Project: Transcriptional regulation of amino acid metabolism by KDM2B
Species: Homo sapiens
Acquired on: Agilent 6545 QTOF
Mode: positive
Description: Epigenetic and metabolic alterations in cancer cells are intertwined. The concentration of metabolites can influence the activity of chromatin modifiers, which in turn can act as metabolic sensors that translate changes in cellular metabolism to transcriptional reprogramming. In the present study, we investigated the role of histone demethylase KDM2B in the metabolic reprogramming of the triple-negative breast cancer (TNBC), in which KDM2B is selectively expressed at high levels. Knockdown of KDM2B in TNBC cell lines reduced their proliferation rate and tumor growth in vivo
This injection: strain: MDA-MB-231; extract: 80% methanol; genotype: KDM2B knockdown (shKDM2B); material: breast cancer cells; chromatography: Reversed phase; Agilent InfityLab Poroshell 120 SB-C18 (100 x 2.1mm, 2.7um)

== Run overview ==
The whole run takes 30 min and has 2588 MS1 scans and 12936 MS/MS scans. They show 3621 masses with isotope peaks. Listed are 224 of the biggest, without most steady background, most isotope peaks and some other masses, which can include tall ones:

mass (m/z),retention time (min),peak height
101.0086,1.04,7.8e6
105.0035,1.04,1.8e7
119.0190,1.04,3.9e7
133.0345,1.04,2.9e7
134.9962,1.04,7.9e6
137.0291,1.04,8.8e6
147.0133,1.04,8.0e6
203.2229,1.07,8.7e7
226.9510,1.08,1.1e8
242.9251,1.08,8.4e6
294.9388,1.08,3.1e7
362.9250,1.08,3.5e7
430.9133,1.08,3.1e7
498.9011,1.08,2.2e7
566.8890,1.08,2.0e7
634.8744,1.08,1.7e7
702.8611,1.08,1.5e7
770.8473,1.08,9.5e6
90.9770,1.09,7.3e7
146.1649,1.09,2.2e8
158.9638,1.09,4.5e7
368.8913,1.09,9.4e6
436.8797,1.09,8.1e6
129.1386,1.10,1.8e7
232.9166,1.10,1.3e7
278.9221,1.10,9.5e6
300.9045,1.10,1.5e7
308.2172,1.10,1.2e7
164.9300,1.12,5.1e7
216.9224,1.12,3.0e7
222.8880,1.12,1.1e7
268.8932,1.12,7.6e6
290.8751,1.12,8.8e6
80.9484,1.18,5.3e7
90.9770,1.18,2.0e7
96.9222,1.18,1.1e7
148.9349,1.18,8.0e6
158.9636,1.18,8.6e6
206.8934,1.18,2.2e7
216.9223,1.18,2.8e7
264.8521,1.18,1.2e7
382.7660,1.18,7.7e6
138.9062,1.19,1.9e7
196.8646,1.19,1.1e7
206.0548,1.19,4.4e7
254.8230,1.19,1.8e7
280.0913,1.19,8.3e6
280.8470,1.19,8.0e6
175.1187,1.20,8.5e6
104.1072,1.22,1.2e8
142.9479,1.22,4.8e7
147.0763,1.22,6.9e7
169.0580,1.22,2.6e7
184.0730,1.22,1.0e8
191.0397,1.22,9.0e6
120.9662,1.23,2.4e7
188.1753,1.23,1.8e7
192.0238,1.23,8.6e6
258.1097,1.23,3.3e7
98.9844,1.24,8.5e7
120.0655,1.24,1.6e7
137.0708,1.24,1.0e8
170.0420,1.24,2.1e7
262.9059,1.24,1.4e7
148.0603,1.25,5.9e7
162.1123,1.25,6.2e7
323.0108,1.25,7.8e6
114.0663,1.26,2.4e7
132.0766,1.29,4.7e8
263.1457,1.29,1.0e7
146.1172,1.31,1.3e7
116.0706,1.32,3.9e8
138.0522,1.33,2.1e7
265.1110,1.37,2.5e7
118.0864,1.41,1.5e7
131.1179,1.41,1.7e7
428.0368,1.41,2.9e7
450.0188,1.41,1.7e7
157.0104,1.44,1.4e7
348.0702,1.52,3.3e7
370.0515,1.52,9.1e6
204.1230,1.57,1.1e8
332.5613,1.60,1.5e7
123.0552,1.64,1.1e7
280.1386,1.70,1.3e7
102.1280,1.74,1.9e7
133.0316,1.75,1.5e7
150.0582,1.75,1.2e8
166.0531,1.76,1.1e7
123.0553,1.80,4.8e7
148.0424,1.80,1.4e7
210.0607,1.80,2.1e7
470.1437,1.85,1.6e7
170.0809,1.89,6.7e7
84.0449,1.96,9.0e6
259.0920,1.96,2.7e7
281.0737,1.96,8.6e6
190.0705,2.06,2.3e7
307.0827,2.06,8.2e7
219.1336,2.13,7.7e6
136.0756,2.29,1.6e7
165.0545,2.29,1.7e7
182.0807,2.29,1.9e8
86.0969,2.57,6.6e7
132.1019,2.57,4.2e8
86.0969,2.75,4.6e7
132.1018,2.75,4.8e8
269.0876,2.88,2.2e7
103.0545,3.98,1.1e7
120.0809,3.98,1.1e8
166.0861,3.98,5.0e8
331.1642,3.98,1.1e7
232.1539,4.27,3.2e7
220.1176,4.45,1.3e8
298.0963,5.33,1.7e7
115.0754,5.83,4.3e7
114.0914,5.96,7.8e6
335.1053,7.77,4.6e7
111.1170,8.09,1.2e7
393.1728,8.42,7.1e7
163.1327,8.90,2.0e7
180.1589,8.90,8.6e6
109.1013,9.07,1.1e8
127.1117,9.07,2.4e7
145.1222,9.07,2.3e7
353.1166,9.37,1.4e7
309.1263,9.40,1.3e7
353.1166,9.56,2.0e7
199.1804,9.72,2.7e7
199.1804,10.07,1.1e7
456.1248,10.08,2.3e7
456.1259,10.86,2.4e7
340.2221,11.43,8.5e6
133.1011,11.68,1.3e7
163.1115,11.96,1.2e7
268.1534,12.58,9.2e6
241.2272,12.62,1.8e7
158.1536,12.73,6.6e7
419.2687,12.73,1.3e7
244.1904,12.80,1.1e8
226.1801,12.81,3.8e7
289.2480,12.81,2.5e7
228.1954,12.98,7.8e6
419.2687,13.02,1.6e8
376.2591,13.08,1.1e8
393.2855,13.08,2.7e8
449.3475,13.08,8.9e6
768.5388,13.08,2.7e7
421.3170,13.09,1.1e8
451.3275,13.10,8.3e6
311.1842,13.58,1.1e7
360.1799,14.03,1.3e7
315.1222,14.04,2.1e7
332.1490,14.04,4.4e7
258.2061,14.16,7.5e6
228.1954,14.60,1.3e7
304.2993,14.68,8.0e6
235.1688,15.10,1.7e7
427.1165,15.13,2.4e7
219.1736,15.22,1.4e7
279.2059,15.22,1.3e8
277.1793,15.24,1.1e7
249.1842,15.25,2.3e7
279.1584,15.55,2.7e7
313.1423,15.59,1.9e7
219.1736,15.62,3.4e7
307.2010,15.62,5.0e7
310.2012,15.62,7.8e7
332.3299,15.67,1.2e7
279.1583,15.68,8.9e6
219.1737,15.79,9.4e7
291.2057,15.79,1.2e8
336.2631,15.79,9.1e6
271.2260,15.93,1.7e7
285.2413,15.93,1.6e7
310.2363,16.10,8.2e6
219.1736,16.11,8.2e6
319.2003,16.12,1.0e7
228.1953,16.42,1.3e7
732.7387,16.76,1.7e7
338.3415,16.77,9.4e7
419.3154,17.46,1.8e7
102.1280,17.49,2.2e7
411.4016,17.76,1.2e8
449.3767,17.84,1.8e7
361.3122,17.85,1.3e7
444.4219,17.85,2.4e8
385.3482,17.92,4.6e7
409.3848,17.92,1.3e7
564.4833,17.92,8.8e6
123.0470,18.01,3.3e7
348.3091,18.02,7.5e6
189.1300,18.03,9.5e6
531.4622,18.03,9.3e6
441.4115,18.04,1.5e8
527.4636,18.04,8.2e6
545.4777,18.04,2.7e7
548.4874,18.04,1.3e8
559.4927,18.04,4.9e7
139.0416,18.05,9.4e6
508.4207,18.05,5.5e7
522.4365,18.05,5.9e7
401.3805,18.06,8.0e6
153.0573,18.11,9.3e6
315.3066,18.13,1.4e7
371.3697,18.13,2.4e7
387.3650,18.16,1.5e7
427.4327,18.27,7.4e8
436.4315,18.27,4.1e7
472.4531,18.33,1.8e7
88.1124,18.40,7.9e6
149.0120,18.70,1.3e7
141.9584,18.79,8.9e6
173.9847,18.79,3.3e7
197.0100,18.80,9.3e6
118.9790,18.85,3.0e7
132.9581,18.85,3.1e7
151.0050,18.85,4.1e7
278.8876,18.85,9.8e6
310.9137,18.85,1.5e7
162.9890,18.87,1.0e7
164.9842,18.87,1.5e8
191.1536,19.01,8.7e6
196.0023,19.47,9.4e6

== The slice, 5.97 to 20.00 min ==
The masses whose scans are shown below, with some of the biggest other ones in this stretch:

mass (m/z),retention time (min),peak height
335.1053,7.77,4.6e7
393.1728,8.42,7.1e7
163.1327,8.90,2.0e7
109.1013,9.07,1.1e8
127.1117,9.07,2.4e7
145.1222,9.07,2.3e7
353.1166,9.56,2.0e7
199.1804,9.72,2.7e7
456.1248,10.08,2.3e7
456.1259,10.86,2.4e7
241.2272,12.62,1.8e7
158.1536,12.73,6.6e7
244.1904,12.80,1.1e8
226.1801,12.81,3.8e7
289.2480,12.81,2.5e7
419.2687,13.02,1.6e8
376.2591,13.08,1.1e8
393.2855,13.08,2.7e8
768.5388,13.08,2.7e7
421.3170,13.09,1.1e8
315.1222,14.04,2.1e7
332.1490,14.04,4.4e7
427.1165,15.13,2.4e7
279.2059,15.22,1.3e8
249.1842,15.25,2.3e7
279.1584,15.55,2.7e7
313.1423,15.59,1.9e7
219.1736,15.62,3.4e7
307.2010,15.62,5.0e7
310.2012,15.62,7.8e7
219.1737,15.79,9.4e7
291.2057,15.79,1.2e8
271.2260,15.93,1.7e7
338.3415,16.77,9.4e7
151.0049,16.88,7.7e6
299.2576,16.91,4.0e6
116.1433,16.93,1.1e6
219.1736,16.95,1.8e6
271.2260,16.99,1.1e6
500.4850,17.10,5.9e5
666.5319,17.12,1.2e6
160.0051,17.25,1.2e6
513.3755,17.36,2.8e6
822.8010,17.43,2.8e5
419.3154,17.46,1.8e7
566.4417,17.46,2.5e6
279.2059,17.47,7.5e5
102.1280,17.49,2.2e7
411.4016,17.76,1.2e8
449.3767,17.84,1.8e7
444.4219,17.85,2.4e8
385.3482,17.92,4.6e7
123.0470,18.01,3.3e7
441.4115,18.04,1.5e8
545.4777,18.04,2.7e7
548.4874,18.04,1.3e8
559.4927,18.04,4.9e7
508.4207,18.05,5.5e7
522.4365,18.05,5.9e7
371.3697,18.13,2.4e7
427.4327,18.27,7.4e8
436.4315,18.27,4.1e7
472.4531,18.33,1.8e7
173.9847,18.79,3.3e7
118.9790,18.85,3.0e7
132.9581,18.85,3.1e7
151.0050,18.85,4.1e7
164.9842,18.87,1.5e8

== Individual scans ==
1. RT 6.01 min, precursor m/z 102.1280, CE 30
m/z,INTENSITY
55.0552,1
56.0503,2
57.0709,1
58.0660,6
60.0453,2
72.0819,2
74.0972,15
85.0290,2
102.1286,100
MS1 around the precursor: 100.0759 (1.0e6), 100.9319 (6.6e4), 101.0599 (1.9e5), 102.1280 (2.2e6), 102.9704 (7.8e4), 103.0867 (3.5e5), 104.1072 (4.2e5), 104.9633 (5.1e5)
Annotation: Neutral losses: C2H4 to 74.0972. Fragments: 74.0972 C4H12N+, 72.0819 C4H10N+, 58.0660 C3H8N+. Tentatively Triethylamine, CCN(CC)CC (C6H15N, [M+H]+).
Candidates for C6H15N [M+H]+, with the chance of each:
  Triethylamine, CCN(CC)CC (55%)
  other (45%)

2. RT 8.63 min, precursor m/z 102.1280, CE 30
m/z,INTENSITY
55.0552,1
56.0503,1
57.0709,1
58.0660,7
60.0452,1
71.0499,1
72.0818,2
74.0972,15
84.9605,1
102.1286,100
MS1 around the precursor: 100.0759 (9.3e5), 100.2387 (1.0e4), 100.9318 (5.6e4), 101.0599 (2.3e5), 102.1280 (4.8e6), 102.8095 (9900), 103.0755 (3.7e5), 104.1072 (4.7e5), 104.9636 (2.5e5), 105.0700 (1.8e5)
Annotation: Neutral losses: C2H4 to 74.0972. Assigned product ions: 74.0972 C4H12N+, 72.0818 C4H10N+, 58.0660 C3H8N+. [M+H]+ of C6H15N, probably Triethylamine, CCN(CC)CC. Class: Organonitrogen compounds.
Candidates for C6H15N [M+H]+, with the chance of each:
  Triethylamine, CCN(CC)CC (77%)
  other (23%)

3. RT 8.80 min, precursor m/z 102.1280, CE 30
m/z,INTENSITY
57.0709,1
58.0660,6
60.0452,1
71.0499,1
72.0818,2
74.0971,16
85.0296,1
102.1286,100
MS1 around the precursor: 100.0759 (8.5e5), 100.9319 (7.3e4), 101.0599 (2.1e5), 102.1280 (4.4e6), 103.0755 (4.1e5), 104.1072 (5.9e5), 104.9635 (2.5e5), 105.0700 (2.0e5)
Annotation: Neutral losses: C2H4 to 74.0971. Peaks explained: 74.0971 C4H12N+, 72.0818 C4H10N+, 58.0660 C3H8N+, 57.0709 C4H9+. [M+H]+ of C6H15N, probably Triethylamine, CCN(CC)CC.
Candidates for C6H15N [M+H]+, with the chance of each:
  Triethylamine, CCN(CC)CC (77%)
  other (23%)

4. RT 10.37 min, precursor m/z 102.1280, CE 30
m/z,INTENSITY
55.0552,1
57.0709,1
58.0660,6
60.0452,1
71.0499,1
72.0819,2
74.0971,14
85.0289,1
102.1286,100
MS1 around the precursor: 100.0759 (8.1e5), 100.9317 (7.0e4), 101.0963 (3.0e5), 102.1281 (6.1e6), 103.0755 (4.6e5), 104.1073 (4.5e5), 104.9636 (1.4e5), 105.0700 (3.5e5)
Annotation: Neutral losses: C2H4 to 74.0971. Assigned product ions: 74.0971 C4H12N+, 58.0660 C3H8N+. [M+H]+ of C6H15N, probably Triethylamine, CCN(CC)CC.
Candidates for C6H15N [M+H]+, with the chance of each:
  Triethylamine, CCN(CC)CC (77%)
  other (23%)

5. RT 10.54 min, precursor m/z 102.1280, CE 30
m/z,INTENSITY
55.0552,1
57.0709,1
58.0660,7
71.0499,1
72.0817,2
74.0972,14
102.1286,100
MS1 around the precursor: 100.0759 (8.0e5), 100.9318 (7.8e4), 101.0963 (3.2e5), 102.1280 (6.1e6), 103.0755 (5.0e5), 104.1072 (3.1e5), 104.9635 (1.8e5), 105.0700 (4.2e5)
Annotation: Neutral losses: C2H4 to 74.0972. Assigned product ions: 74.0972 C4H12N+, 72.0817 C4H10N+, 58.0660 C3H8N+, 57.0709 C4H9+. [M+H]+ of C6H15N, probably Triethylamine, CCN(CC)CC.
Candidates for C6H15N [M+H]+, with the chance of each:
  Triethylamine, CCN(CC)CC (77%)
  other (23%)

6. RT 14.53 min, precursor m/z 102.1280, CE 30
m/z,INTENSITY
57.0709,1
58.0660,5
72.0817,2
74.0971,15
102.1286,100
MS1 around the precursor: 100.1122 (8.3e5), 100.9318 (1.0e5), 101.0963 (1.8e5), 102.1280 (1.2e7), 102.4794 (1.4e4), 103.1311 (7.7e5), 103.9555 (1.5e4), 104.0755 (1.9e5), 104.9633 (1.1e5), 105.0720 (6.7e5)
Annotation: Neutral losses: C2H4 to 74.0971. [M+H]+ of C6H15N, probably Triethylamine, CCN(CC)CC.
Candidates for C6H15N [M+H]+, with the chance of each:
  Triethylamine, CCN(CC)CC (78%)
  other (22%)

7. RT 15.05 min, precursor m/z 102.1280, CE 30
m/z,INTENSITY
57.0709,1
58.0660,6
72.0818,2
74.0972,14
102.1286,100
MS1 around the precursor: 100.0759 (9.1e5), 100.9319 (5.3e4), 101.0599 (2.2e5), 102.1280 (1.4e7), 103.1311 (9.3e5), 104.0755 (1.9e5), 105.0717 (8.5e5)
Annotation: Neutral losses: C2H4 to 74.0972. [M+H]+ of C6H15N, probably Triethylamine, CCN(CC)CC.
Candidates for C6H15N [M+H]+, with the chance of each:
  Triethylamine, CCN(CC)CC (78%)
  other (22%)

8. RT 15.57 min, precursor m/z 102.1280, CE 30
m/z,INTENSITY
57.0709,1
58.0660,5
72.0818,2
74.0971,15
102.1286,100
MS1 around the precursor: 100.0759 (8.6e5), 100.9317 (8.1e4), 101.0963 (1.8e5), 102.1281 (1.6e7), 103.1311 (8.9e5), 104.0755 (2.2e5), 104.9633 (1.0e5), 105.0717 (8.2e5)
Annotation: Neutral losses: C2H4 to 74.0971. Assigned product ions: 74.0971 C4H12N+, 72.0818 C4H10N+, 58.0660 C3H8N+, 57.0709 C4H9+. [M+H]+ of C6H15N, probably Triethylamine, CCN(CC)CC.
Candidates for C6H15N [M+H]+, with the chance of each:
  Triethylamine, CCN(CC)CC (78%)
  other (22%)

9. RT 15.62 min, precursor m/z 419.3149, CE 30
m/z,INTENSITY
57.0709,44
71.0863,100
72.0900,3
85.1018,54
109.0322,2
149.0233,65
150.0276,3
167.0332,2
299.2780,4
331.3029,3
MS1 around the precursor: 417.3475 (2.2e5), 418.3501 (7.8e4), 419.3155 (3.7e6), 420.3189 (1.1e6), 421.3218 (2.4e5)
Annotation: Candidate ion formulas, none certain: C26H43O4+ 0.91. Assuming C26H43O4+: assigned product ions: 149.0233 C8H5O3+, 85.1018 C6H13+, 71.0863 C5H11+, 57.0709 C4H9+. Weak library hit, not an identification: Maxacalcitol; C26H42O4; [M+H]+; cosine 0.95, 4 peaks.

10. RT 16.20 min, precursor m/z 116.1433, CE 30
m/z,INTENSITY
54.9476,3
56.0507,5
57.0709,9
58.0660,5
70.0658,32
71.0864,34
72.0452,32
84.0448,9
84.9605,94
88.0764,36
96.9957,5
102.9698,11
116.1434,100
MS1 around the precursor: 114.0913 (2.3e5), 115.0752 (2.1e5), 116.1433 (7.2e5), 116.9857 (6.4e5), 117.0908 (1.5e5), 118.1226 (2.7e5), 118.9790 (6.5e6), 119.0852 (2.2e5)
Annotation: Neutral losses: C2H7N to 71.0864. Fragments with one fitting formula: 71.0864 C5H11+, 58.0660 C3H8N+.

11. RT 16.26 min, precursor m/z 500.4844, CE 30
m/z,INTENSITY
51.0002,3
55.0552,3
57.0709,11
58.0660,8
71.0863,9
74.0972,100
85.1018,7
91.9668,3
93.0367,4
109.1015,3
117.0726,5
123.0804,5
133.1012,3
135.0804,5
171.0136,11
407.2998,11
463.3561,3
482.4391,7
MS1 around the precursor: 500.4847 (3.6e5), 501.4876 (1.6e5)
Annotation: Fragments with one fitting formula: 85.1018 C6H13+, 74.0972 C4H12N+, 71.0863 C5H11+, 58.0660 C3H8N+.

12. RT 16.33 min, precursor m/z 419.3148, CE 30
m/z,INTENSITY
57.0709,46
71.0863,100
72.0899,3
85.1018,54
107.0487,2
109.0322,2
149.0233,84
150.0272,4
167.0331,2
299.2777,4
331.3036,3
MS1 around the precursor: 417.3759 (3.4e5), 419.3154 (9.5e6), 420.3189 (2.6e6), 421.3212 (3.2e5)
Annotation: Candidate ion formulas, none certain: C26H43O4+ 0.88. If right, neutral C26H42O4, [M+H]+. Assuming C26H43O4+: assigned ions: 149.0233 C8H5O3+, 85.1018 C6H13+, 71.0863 C5H11+, 57.0709 C4H9+.

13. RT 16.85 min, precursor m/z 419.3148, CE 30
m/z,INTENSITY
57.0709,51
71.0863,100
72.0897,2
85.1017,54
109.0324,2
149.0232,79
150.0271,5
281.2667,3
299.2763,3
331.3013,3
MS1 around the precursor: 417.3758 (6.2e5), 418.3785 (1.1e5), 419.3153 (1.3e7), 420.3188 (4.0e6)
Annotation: Candidate ion formulas, none certain: C26H43O4+ 0.89. Assuming C26H43O4+: fragment formulas: 149.0232 C8H5O3+, 71.0863 C5H11+.

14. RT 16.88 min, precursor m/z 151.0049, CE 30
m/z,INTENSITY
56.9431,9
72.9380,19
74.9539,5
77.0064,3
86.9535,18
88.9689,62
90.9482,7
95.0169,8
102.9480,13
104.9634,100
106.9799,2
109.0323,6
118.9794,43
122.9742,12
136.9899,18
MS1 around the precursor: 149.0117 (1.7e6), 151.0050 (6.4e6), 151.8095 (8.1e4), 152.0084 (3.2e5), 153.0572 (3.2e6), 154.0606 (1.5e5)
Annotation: Likely inorganic or metal-containing ion.

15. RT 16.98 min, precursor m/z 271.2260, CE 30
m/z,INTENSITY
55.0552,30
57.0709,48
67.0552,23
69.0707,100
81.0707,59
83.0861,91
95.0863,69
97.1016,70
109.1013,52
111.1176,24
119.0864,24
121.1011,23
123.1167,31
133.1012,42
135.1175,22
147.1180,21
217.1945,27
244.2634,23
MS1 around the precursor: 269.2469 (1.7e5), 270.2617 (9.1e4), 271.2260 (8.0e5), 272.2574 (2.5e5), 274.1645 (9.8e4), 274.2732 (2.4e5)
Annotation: Assigned product ions: 97.1016 C7H13+, 95.0863 C7H11+, 83.0861 C6H11+, 69.0707 C5H9+. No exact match. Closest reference: FA 16:1 ([M+H]+ 255.2319), shifted by +15.9949 (+O). That gives C16H30O3 ([M+H]+). The formula is firmer than the structure.

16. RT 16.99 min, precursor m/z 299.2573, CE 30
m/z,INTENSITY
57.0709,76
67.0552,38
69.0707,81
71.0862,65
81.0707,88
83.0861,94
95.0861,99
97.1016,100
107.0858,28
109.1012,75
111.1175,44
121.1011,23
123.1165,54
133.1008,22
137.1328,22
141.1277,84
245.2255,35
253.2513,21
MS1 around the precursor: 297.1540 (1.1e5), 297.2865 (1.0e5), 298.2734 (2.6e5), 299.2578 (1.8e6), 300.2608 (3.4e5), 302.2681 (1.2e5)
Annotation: The ion is C18H35O3+. Class: Fatty Acyls.

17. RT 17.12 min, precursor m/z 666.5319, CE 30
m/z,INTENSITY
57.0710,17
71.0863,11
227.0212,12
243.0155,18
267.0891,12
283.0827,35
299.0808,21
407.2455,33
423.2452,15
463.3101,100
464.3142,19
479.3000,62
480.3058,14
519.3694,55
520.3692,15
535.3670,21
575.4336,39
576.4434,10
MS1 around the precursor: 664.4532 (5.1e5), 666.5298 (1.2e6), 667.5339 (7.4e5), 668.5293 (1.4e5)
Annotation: Fragments with one fitting formula: 71.0863 C5H11+.

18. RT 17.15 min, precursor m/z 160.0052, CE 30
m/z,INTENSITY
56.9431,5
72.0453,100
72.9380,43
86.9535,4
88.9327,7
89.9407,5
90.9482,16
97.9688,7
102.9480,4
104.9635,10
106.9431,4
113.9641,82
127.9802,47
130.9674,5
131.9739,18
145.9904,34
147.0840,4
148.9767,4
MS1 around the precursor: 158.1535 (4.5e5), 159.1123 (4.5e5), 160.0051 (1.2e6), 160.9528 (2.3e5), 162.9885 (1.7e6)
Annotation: Likely inorganic or metal-containing ion.

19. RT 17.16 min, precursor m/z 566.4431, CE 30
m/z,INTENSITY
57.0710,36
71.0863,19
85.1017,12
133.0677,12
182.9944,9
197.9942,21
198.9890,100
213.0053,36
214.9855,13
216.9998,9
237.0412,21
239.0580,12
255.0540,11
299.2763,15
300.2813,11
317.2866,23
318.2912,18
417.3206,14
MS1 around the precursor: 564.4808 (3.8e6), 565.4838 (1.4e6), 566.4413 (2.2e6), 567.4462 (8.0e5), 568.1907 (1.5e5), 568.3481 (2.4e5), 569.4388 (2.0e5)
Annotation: Fragments with one fitting formula: 85.1017 C6H13+, 71.0863 C5H11+.

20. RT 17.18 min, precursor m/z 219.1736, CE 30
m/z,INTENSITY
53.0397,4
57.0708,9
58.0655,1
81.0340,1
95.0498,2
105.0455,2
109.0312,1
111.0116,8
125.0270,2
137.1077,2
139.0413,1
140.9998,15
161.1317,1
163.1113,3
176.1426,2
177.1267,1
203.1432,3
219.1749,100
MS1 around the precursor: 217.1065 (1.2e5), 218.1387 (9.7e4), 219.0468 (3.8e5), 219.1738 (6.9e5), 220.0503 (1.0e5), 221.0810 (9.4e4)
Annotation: Neutral losses: C4H8 to 163.1113. Ion formula probably C15H23O+. This spectrum alone may not be enough to confirm it.

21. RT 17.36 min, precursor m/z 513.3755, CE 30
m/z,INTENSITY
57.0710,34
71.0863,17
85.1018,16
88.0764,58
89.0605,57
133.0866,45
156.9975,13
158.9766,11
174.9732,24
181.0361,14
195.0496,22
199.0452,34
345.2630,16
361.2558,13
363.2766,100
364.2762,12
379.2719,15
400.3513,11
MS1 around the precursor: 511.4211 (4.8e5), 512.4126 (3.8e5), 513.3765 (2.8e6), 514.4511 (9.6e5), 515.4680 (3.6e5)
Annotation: Fragments with one fitting formula: 133.0866 C6H13O3+, 89.0605 C4H9O2+, 88.0764 C4H10NO+, 85.1018 C6H13+, 71.0863 C5H11+. Often a marker: 133.0866 (polyethylene glycol unit), 89.0605 (polyethylene glycol unit); isomers are possible.

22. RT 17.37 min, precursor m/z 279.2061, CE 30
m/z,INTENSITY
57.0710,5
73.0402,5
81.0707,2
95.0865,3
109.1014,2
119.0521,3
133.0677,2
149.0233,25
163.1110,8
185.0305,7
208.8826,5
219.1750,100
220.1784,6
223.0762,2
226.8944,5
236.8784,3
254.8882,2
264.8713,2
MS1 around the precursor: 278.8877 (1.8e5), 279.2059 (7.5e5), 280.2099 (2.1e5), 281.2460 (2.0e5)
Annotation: Assigned ions: 219.1750 C15H23O+, 73.0402 C2H5N2O+, 57.0710 C4H9+. C16H27N2O2+; most likely C16H26N2O2 as [M+H]+. No structure assigned.
Candidates for C16H26N2O2 [M+H]+, with the chance of each:
  (3,5-ditert-butyl-4-hydroxyphenyl)methylurea, CC(C)(C)c1cc(CNC(N)=O)cc(C(C)(C)C)c1O (26%)
  CN(Cc1cc(C(C)(C)C)c(O)c(C(C)(C)C)c1)N=O (in silico) (12%)
  other (62%)

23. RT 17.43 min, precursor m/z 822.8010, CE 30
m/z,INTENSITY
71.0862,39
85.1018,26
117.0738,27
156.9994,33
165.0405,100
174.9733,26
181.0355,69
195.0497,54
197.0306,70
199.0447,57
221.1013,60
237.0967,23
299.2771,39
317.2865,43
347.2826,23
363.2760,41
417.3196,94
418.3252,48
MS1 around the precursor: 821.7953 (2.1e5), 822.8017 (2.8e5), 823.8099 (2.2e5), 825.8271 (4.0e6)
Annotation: Fragments with one fitting formula: 85.1018 C6H13+, 71.0862 C5H11+.

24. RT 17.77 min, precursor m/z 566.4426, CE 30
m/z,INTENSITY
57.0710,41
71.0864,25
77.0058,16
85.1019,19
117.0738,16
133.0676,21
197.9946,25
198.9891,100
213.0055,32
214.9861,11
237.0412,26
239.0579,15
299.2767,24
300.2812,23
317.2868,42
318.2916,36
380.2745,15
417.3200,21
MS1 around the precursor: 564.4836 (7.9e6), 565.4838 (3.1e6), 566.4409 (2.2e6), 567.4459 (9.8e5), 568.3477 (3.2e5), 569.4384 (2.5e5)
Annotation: Fragments with one fitting formula: 85.1019 C6H13+, 71.0864 C5H11+.

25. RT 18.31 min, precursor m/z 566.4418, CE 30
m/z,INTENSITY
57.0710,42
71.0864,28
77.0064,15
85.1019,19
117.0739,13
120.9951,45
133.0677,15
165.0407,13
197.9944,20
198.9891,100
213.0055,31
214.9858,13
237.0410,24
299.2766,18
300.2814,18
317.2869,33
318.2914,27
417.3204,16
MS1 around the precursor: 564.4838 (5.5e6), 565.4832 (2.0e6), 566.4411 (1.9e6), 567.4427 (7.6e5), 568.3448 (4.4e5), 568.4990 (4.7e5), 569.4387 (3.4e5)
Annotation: Fragments with one fitting formula: 85.1019 C6H13+, 71.0864 C5H11+.

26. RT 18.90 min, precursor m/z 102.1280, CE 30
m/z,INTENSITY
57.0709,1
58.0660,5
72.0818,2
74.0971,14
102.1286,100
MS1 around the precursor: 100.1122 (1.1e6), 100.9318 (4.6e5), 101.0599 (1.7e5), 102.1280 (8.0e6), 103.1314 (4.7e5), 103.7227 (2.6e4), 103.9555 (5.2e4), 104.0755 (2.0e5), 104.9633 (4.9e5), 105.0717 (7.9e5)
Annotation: Neutral losses: C2H4 to 74.0971. Fragment formulas: 74.0971 C4H12N+, 72.0818 C4H10N+, 58.0660 C3H8N+, 57.0709 C4H9+. [M+H]+ of C6H15N, probably Triethylamine, CCN(CC)CC.
Candidates for C6H15N [M+H]+, with the chance of each:
  Triethylamine, CCN(CC)CC (78%)
  other (22%)

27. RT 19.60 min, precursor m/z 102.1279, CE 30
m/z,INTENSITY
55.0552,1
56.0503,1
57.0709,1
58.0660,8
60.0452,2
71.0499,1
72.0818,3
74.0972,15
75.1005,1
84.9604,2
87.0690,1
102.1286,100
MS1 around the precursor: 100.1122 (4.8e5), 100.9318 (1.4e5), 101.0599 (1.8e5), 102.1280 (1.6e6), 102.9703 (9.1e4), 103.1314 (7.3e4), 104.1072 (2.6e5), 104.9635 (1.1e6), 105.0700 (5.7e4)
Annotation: Neutral losses: C2H4 to 74.0972. Peaks explained: 74.0972 C4H12N+, 72.0818 C4H10N+, 58.0660 C3H8N+, 57.0709 C4H9+. Ion formula probably C6H16N+.
Candidates for C6H15N [M+H]+, with the chance of each:
  Triethylamine, CCN(CC)CC (39%)
  other (61%)

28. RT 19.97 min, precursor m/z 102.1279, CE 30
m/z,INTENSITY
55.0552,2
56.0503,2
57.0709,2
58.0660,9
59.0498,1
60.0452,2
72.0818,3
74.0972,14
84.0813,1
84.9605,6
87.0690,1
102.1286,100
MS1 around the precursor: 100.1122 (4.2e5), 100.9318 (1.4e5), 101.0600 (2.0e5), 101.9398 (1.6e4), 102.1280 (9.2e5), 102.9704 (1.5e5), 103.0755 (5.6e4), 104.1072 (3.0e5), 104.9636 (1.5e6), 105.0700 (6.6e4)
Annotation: Neutral losses: C2H4 to 74.0972, C2H7N to 57.0709. Fragments: 74.0972 C4H12N+, 72.0818 C4H10N+, 58.0660 C3H8N+, 57.0709 C4H9+, 55.0552 C4H7+. Ion formula probably C6H16N+.
Candidates for C6H15N [M+H]+, with the chance of each:
  Triethylamine, CCN(CC)CC (39%)
  other (61%)

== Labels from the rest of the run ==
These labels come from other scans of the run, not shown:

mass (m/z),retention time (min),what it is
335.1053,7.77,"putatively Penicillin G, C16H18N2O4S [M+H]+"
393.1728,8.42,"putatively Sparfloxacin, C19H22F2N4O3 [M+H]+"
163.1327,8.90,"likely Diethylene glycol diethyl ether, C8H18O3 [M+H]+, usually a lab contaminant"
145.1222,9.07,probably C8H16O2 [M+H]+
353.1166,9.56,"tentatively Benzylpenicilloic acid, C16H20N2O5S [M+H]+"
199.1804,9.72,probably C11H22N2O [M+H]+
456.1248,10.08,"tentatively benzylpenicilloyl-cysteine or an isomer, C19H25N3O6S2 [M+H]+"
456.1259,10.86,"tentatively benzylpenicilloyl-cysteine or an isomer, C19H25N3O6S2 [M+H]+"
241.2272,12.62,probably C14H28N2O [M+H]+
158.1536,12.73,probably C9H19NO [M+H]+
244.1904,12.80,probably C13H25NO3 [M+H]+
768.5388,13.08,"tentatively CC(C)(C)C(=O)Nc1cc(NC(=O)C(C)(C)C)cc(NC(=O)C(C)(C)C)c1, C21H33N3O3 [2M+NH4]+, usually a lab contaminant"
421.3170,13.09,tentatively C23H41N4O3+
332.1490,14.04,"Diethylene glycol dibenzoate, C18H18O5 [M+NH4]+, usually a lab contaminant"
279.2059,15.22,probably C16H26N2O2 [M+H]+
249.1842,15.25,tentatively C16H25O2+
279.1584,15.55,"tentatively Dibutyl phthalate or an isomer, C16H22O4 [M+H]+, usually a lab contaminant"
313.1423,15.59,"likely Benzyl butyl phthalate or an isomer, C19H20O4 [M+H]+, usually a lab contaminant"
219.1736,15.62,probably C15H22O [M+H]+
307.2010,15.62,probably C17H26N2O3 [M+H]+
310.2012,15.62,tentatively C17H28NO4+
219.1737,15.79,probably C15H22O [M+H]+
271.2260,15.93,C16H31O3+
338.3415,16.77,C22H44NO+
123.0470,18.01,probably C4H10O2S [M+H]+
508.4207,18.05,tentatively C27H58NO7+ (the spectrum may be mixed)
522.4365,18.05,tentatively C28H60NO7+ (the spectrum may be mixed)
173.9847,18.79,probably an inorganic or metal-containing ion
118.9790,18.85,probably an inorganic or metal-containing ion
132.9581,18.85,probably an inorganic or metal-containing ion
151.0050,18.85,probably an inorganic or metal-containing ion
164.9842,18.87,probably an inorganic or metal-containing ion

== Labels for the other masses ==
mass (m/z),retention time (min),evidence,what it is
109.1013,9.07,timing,probably [M+H-2H2O]+ of the molecule that gives 145.1222 (C8H16O2)
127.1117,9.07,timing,probably [M+H-H2O]+ of the molecule that gives 145.1222 (C8H16O2)
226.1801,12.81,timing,probably [M+H-H2O]+ of the molecule that gives 244.1904 (C13H25NO3)
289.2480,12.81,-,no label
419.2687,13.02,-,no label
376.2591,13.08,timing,"probably [M+H]+ of the molecule that gives 768.5388 (C21H33N3O3), usually a lab contaminant"
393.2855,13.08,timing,"probably [M+NH4]+ of the molecule that gives 768.5388 (C21H33N3O3), usually a lab contaminant"
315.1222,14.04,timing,"probably [M+H]+ of the molecule that gives 332.1490 (Diethylene glycol dibenzoate), usually a lab contaminant"
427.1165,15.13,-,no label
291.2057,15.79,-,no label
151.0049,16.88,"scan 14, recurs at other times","probably an inorganic or metal-containing ion (perhaps background, or a peak's tail)"
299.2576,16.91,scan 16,C18H35O3+
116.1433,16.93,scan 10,no label
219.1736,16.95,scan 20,tentatively C15H23O+
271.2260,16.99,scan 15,probably C16H30O3 [M+H]+
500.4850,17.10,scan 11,no label
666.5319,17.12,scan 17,no label
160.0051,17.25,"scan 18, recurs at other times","probably an inorganic or metal-containing ion (perhaps background, or a peak's tail)"
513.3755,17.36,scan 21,no label
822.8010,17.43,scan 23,no label
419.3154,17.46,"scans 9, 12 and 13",no label
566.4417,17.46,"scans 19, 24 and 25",no label
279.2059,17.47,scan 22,probably C16H26N2O2 [M+H]+
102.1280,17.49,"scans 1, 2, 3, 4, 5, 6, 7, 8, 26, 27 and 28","likely Triethylamine, C6H15N [M+H]+, usually a lab contaminant"
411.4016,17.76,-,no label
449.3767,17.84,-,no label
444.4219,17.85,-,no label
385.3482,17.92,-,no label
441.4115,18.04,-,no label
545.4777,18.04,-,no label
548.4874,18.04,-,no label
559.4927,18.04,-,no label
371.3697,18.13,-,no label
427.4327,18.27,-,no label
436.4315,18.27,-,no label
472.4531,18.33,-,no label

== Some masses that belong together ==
- At 9.07 min, 3 masses probably come from one molecule, C8H16O2: 145.1222 [M+H]+, 127.1117 [M+H-H2O]+ and 109.1013 [M+H-2H2O]+.
- At 12.80 min, 2 masses probably come from one molecule, C13H25NO3: 244.1904 [M+H]+ and 226.1801 [M+H-H2O]+.
- At 13.08 min, 3 masses probably come from one molecule, tentatively CC(C)(C)C(=O)Nc1cc(NC(=O)C(C)(C)C)cc(NC(=O)C(C)(C)C)c1 (C21H33N3O3), usually a lab contaminant: 768.5388 [2M+NH4]+, 376.2591 [M+H]+ and 393.2855 [M+NH4]+.
- At 14.04 min, 2 masses probably come from one molecule, Diethylene glycol dibenzoate (C18H18O5), usually a lab contaminant: 332.1490 [M+NH4]+ and 315.1222 [M+H]+.